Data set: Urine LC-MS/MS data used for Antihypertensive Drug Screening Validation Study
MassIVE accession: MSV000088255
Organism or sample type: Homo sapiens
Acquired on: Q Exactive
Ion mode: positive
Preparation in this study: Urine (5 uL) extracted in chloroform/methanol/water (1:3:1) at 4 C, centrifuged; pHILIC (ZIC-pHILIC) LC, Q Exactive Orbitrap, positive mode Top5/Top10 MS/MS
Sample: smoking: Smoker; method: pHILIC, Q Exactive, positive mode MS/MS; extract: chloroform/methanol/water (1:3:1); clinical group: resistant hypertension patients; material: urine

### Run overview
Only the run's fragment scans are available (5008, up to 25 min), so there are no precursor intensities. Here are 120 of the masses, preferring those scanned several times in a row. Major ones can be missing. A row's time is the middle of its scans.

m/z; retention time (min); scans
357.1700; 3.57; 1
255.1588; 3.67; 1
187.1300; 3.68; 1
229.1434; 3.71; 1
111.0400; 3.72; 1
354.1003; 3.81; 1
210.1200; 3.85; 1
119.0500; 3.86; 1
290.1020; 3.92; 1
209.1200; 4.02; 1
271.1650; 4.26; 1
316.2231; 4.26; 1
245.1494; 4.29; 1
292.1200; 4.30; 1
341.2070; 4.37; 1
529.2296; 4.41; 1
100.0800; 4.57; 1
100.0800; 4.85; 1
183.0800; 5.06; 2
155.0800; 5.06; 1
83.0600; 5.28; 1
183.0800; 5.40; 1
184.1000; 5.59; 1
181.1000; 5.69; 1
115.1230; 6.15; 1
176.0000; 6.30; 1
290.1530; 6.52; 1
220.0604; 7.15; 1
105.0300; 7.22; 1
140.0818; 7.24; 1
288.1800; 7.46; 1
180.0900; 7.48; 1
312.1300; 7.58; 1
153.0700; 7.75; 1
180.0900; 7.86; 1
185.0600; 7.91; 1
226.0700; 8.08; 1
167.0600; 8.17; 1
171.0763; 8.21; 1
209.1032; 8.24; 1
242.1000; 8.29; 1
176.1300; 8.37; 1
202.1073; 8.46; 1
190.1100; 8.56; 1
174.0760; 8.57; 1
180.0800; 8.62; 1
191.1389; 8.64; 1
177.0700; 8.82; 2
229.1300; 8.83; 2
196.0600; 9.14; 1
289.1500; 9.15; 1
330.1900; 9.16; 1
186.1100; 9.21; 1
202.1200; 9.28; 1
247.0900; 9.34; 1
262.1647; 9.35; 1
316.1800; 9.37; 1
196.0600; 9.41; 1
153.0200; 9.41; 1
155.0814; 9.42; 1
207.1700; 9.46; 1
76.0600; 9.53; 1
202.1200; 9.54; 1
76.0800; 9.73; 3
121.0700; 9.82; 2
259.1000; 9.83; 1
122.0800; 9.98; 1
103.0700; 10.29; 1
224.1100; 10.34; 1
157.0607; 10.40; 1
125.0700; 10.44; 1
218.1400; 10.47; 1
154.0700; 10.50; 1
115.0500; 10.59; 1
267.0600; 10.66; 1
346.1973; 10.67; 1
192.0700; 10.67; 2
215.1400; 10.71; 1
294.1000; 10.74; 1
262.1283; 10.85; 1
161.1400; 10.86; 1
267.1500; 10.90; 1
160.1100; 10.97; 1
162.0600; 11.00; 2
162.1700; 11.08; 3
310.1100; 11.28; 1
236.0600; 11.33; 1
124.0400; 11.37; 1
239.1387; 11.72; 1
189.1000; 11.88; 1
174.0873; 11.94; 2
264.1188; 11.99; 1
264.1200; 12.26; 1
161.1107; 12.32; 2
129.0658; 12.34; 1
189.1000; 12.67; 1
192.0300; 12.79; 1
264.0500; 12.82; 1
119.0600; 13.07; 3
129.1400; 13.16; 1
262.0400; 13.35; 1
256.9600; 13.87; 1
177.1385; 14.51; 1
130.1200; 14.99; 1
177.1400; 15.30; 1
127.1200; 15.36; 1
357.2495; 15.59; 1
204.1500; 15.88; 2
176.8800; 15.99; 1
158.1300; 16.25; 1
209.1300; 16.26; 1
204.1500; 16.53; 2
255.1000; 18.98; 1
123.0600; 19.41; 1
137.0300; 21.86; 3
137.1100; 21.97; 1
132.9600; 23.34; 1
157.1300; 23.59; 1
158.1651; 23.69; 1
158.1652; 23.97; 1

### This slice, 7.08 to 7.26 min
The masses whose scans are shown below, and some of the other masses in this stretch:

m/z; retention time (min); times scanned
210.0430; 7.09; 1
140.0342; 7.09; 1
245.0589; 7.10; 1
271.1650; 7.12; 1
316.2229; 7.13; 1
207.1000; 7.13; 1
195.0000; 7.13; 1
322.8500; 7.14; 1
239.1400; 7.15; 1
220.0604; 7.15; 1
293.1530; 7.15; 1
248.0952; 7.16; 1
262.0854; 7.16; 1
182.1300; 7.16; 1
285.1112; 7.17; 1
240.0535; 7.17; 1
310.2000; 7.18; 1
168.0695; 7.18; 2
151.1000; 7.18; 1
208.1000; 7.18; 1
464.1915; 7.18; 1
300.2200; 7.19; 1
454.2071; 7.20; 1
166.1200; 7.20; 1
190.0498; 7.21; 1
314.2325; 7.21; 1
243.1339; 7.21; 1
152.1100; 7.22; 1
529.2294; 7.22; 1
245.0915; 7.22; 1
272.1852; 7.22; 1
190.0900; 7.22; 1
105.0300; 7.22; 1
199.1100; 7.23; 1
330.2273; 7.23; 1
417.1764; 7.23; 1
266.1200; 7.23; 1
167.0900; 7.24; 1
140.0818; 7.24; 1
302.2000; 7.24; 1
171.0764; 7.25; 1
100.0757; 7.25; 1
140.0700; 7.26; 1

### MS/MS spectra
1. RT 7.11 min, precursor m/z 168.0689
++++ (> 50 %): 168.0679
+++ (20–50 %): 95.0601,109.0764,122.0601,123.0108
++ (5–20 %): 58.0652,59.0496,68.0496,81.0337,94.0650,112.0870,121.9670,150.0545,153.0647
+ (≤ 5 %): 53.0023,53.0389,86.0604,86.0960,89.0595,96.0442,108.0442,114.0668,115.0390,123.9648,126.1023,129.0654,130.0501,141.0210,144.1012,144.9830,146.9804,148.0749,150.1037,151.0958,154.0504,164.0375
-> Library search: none. No formula scored well. Low-mass fragments fit 89.0595 C4H9O2+, 86.0960 C5H12N+, 59.0496 C3H7O+, 58.0652 C3H8N+.

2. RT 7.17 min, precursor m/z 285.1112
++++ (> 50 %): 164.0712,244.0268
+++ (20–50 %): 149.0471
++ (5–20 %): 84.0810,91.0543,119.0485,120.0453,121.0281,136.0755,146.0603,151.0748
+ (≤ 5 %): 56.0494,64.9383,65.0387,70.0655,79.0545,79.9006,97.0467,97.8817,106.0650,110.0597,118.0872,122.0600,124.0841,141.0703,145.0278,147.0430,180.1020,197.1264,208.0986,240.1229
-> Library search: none. No formula scored well. Low-mass fragments fit 136.0755 C8H10NO+, 121.0281 C7H5O2+, 91.0543 C7H7+, 84.0810 C5H10N+. Commonly read as 91.0543 (benzyl or tropylium), though other structures fit.

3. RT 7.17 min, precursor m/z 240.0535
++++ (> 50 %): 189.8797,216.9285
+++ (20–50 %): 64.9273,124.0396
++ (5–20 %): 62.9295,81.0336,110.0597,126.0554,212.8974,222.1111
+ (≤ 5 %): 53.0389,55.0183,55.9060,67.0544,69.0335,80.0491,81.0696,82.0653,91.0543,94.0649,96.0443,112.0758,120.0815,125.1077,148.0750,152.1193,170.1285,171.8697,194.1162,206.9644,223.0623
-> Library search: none. No formula scored well. Low-mass fragments fit 126.0554 C6H8NO2+, 124.0396 C6H6NO2+, 110.0597 C6H8NO+, 81.0336 C5H5O+.

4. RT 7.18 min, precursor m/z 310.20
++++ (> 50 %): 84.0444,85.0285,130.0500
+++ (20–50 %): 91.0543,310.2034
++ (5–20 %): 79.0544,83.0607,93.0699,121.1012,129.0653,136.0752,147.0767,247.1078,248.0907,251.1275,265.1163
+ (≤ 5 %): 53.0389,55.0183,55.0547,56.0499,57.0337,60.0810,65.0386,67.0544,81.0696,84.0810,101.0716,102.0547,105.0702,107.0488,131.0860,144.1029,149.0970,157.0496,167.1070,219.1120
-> [M+H]+ of CAR 10:3, C17H27NO4 (rule-based lipid annotation). The chain is known only by its carbons and double bonds.
Peak formulas, by exact mass: m/z 310.2034 C17H28NO4+ precursor; m/z 251.1275 C14H19O4+ loss of C3H9N; m/z 136.0752 C8H10NO+ loss of C9H18O3; m/z 130.0500 C5H8NO3+ loss of C12H20O; m/z 121.1012 C9H13+ loss of C8H15NO4; m/z 93.0699 C7H9+; m/z 91.0543 C7H7+; m/z 85.0285 C4H5O2+; m/z 84.0444 C4H6NO+; m/z 79.0544 C6H7+; m/z 60.0810 C3H10N+; m/z 56.0499 C3H6N+

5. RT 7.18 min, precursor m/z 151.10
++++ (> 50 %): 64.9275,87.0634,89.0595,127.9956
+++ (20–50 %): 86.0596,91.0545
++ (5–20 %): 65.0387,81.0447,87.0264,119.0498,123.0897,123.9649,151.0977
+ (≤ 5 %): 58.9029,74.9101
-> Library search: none. No formula scored well. Low-mass fragments fit 91.0545 C7H7+, 86.0596 C4H8NO+. Commonly read as 91.0545 (benzyl or tropylium), though other structures fit.

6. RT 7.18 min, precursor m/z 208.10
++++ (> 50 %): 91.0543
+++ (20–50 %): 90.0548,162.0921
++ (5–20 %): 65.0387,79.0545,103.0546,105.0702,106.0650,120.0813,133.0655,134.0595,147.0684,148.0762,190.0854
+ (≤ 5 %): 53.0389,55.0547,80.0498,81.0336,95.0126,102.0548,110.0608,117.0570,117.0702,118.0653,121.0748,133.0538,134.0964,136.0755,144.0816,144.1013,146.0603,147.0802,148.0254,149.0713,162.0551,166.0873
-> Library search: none. No formula scored well. Low-mass fragments fit 90.0548 C3H8NO2+.

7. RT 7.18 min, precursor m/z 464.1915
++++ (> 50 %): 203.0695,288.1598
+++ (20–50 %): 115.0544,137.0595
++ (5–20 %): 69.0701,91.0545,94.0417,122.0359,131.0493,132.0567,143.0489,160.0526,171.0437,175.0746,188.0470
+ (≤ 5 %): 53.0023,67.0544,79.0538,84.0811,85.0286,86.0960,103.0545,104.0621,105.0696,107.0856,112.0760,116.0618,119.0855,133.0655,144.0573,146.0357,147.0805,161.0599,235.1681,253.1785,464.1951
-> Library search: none. No formula scored well. Low-mass fragments fit 143.0489 C10H7O+, 115.0544 C9H7+, 91.0545 C7H7+, 69.0701 C5H9+.

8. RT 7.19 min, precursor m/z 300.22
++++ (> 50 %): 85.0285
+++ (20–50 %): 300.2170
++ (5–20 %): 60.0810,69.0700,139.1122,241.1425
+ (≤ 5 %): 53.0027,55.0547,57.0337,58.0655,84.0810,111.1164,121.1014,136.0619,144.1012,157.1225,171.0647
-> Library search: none. No formula scored well. Low-mass fragments fit 85.0285 C4H5O2+, 69.0700 C5H9+, 60.0810 C3H10N+. Commonly read as 85.0285 (the acylcarnitine marker), though other structures fit.

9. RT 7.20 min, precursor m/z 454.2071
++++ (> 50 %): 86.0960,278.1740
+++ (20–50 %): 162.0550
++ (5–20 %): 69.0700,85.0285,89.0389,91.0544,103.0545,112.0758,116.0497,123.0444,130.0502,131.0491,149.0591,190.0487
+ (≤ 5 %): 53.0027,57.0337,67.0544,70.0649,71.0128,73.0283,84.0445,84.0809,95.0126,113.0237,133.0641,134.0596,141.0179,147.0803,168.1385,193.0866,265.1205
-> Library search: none. No formula scored well. Low-mass fragments fit 130.0502 C5H8NO3+, 123.0444 C7H7O2+, 116.0497 C8H6N+, 112.0758 C6H10NO+, 103.0545 C8H7+, 91.0544 C7H7+, 89.0389 C7H5+, 86.0960 C5H12N+, 85.0285 C4H5O2+, 69.0700 C5H9+. Commonly read as 86.0960 (leucine or isoleucine immonium), though other structures fit.

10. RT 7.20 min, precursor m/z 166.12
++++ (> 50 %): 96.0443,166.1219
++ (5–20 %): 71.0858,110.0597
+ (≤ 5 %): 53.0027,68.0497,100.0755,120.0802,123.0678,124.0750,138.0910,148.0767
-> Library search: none. No formula scored well. Low-mass fragments fit 71.0858 C5H11+.

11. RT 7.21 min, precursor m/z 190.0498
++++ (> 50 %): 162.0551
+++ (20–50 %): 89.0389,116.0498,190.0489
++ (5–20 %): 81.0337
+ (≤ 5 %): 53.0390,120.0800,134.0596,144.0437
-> [M+H]+ of Kynurenic acid (C10H7NO3); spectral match. O=C(O)c1cc(=O)c2ccccc2[nH]1. Belongs to Organoheterocyclic compounds / Quinolines and derivatives.
Peak formulas, by exact mass: m/z 190.0489 C10H8NO3+ precursor; m/z 162.0551 C9H8NO2+ loss of CO; m/z 144.0437 C9H6NO+ loss of CH2O2; m/z 134.0596 C8H8NO+ loss of C2O2; m/z 116.0498 C8H6N+ loss of C2H2O3; m/z 89.0389 C7H5+ loss of C3H3NO3

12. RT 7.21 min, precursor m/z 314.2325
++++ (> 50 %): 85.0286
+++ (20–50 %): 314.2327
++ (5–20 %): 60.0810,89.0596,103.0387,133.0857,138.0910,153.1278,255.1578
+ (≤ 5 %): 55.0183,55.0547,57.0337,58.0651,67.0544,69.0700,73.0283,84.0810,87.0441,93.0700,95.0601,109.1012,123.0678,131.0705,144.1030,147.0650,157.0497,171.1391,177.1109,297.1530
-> CAR 10:1, C17H31NO4, [M+H]+; acylcarnitine by its class-specific fragments.
Peak formulas, by exact mass: m/z 314.2327 C17H32NO4+ precursor; m/z 153.1278 C10H17O+ loss of C7H15NO3; m/z 138.0910 C8H12NO+ loss of C9H20O3; m/z 103.0387 C4H7O3+; m/z 85.0286 C4H5O2+; m/z 69.0700 C5H9+; m/z 60.0810 C3H10N+

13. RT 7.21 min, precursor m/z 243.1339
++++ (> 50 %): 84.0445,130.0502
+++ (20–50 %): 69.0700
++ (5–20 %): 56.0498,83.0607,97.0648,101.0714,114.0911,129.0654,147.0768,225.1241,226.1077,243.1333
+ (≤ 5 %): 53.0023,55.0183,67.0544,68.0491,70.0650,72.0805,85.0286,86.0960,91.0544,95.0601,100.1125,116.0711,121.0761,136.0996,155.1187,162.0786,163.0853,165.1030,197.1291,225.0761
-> C11H18N2O4, [M+H]+, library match (level 2). SMILES CCCC=CC(=O)NC(CCC(N)=O)C(=O)O.
Peak formulas, by exact mass: m/z 243.1333 C11H19N2O4+ precursor; m/z 226.1077 C11H16NO4+ loss of NH3; m/z 225.1241 C11H17N2O3+ loss of H2O; m/z 197.1291 C10H17N2O2+ loss of CH2O2; m/z 147.0768 C5H11N2O3+ loss of C6H8O; m/z 130.0502 C5H8NO3+ loss of C6H11NO; m/z 129.0654 C5H9N2O2+ loss of C6H10O2; m/z 114.0911 C6H12NO+ loss of C5H7NO3; m/z 101.0714 C4H9N2O+ loss of C7H10O3; m/z 97.0648 C6H9O+ loss of C5H10N2O3; m/z 86.0960 C5H12N+ loss of C6H7NO4; m/z 85.0286 C4H5O2+ loss of C7H14N2O2; m/z 84.0445 C4H6NO+ loss of C7H13NO3; m/z 83.0607 C4H7N2+ loss of C7H12O4; m/z 69.0700 C5H9+ loss of C6H10N2O4

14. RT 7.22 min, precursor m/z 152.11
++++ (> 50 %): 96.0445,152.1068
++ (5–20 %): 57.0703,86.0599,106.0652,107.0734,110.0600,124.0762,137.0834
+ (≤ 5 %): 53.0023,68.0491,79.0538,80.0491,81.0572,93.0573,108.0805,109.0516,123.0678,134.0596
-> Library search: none. No formula scored well.

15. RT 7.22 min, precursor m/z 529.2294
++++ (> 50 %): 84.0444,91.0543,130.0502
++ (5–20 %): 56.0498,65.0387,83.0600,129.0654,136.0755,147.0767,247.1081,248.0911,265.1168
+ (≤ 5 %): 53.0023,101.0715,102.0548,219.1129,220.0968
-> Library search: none. No formula scored well. Low-mass fragments fit 147.0767 C5H11N2O3+, 136.0755 C8H10NO+, 130.0502 C5H8NO3+, 129.0654 C5H9N2O2+, 91.0543 C7H7+, 84.0444 C4H6NO+, 83.0600 C4H7N2+, 65.0387 C5H5+, 56.0498 C3H6N+. Commonly read as 91.0543 (benzyl or tropylium), 84.0444 (glutamate or glutamine fragment), though other structures fit.

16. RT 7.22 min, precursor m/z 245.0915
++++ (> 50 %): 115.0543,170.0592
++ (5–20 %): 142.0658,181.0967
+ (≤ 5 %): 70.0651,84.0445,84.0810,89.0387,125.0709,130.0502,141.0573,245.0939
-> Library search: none. No formula scored well. Low-mass fragments fit 115.0543 C9H7+.

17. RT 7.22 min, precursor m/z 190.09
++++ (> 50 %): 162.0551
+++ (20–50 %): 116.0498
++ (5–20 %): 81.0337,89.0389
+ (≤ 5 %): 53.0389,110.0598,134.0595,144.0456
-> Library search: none. No formula scored well.

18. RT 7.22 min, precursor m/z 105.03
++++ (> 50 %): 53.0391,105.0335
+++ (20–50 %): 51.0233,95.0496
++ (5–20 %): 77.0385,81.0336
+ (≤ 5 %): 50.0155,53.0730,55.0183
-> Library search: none. No formula scored well. Low-mass fragments fit 81.0336 C5H5O+, 51.0233 C4H3+.

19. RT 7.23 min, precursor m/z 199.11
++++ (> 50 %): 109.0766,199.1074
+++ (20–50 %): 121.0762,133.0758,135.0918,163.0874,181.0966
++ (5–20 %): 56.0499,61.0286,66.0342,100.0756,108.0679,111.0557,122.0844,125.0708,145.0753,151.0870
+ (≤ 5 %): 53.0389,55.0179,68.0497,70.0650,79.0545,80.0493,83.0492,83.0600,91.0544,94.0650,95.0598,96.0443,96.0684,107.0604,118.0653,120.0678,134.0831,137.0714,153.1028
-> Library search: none. No formula scored well. Low-mass fragments fit 151.0870 C8H11N2O+, 137.0714 C7H9N2O+, 135.0918 C8H11N2+, 133.0758 C8H9N2+, 121.0762 C7H9N2+, 111.0557 C5H7N2O+, 66.0342 C4H4N+, 56.0499 C3H6N+.

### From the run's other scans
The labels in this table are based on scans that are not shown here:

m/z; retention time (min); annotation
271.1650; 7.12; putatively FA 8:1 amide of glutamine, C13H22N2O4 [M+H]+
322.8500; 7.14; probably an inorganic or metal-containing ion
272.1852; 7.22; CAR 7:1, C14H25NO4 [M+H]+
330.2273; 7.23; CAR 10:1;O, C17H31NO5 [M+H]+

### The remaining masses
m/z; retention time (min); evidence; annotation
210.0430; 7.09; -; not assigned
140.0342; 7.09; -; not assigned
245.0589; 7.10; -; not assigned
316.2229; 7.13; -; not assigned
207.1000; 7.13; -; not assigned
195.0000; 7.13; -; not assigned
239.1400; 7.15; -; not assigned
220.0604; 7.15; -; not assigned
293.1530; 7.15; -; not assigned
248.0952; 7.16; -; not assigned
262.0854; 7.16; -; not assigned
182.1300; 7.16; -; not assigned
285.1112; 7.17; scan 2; not assigned
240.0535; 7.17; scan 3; not assigned
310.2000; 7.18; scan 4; CAR 10:3, C17H27NO4 [M+H]+
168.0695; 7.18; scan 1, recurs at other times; not assigned (perhaps background, or a peak's tail)
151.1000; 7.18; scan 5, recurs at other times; not assigned (perhaps background, or a peak's tail)
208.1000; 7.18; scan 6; not assigned
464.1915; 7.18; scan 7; not assigned
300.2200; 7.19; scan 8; not assigned
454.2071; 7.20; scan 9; not assigned
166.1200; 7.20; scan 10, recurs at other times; not assigned (perhaps background, or a peak's tail)
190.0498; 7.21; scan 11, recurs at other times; putatively Kynurenic acid, C10H7NO3 [M+H]+ (perhaps background, or a peak's tail)
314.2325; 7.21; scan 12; CAR 10:1, C17H31NO4 [M+H]+
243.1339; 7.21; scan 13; putatively CCCC=CC(=O)NC(CCC(N)=O)C(=O)O, C11H18N2O4 [M+H]+
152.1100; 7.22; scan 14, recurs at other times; not assigned (perhaps background, or a peak's tail)
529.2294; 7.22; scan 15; not assigned
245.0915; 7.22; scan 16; not assigned
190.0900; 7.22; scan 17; not assigned
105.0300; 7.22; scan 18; not assigned
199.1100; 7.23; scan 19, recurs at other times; not assigned (perhaps background, or a peak's tail)
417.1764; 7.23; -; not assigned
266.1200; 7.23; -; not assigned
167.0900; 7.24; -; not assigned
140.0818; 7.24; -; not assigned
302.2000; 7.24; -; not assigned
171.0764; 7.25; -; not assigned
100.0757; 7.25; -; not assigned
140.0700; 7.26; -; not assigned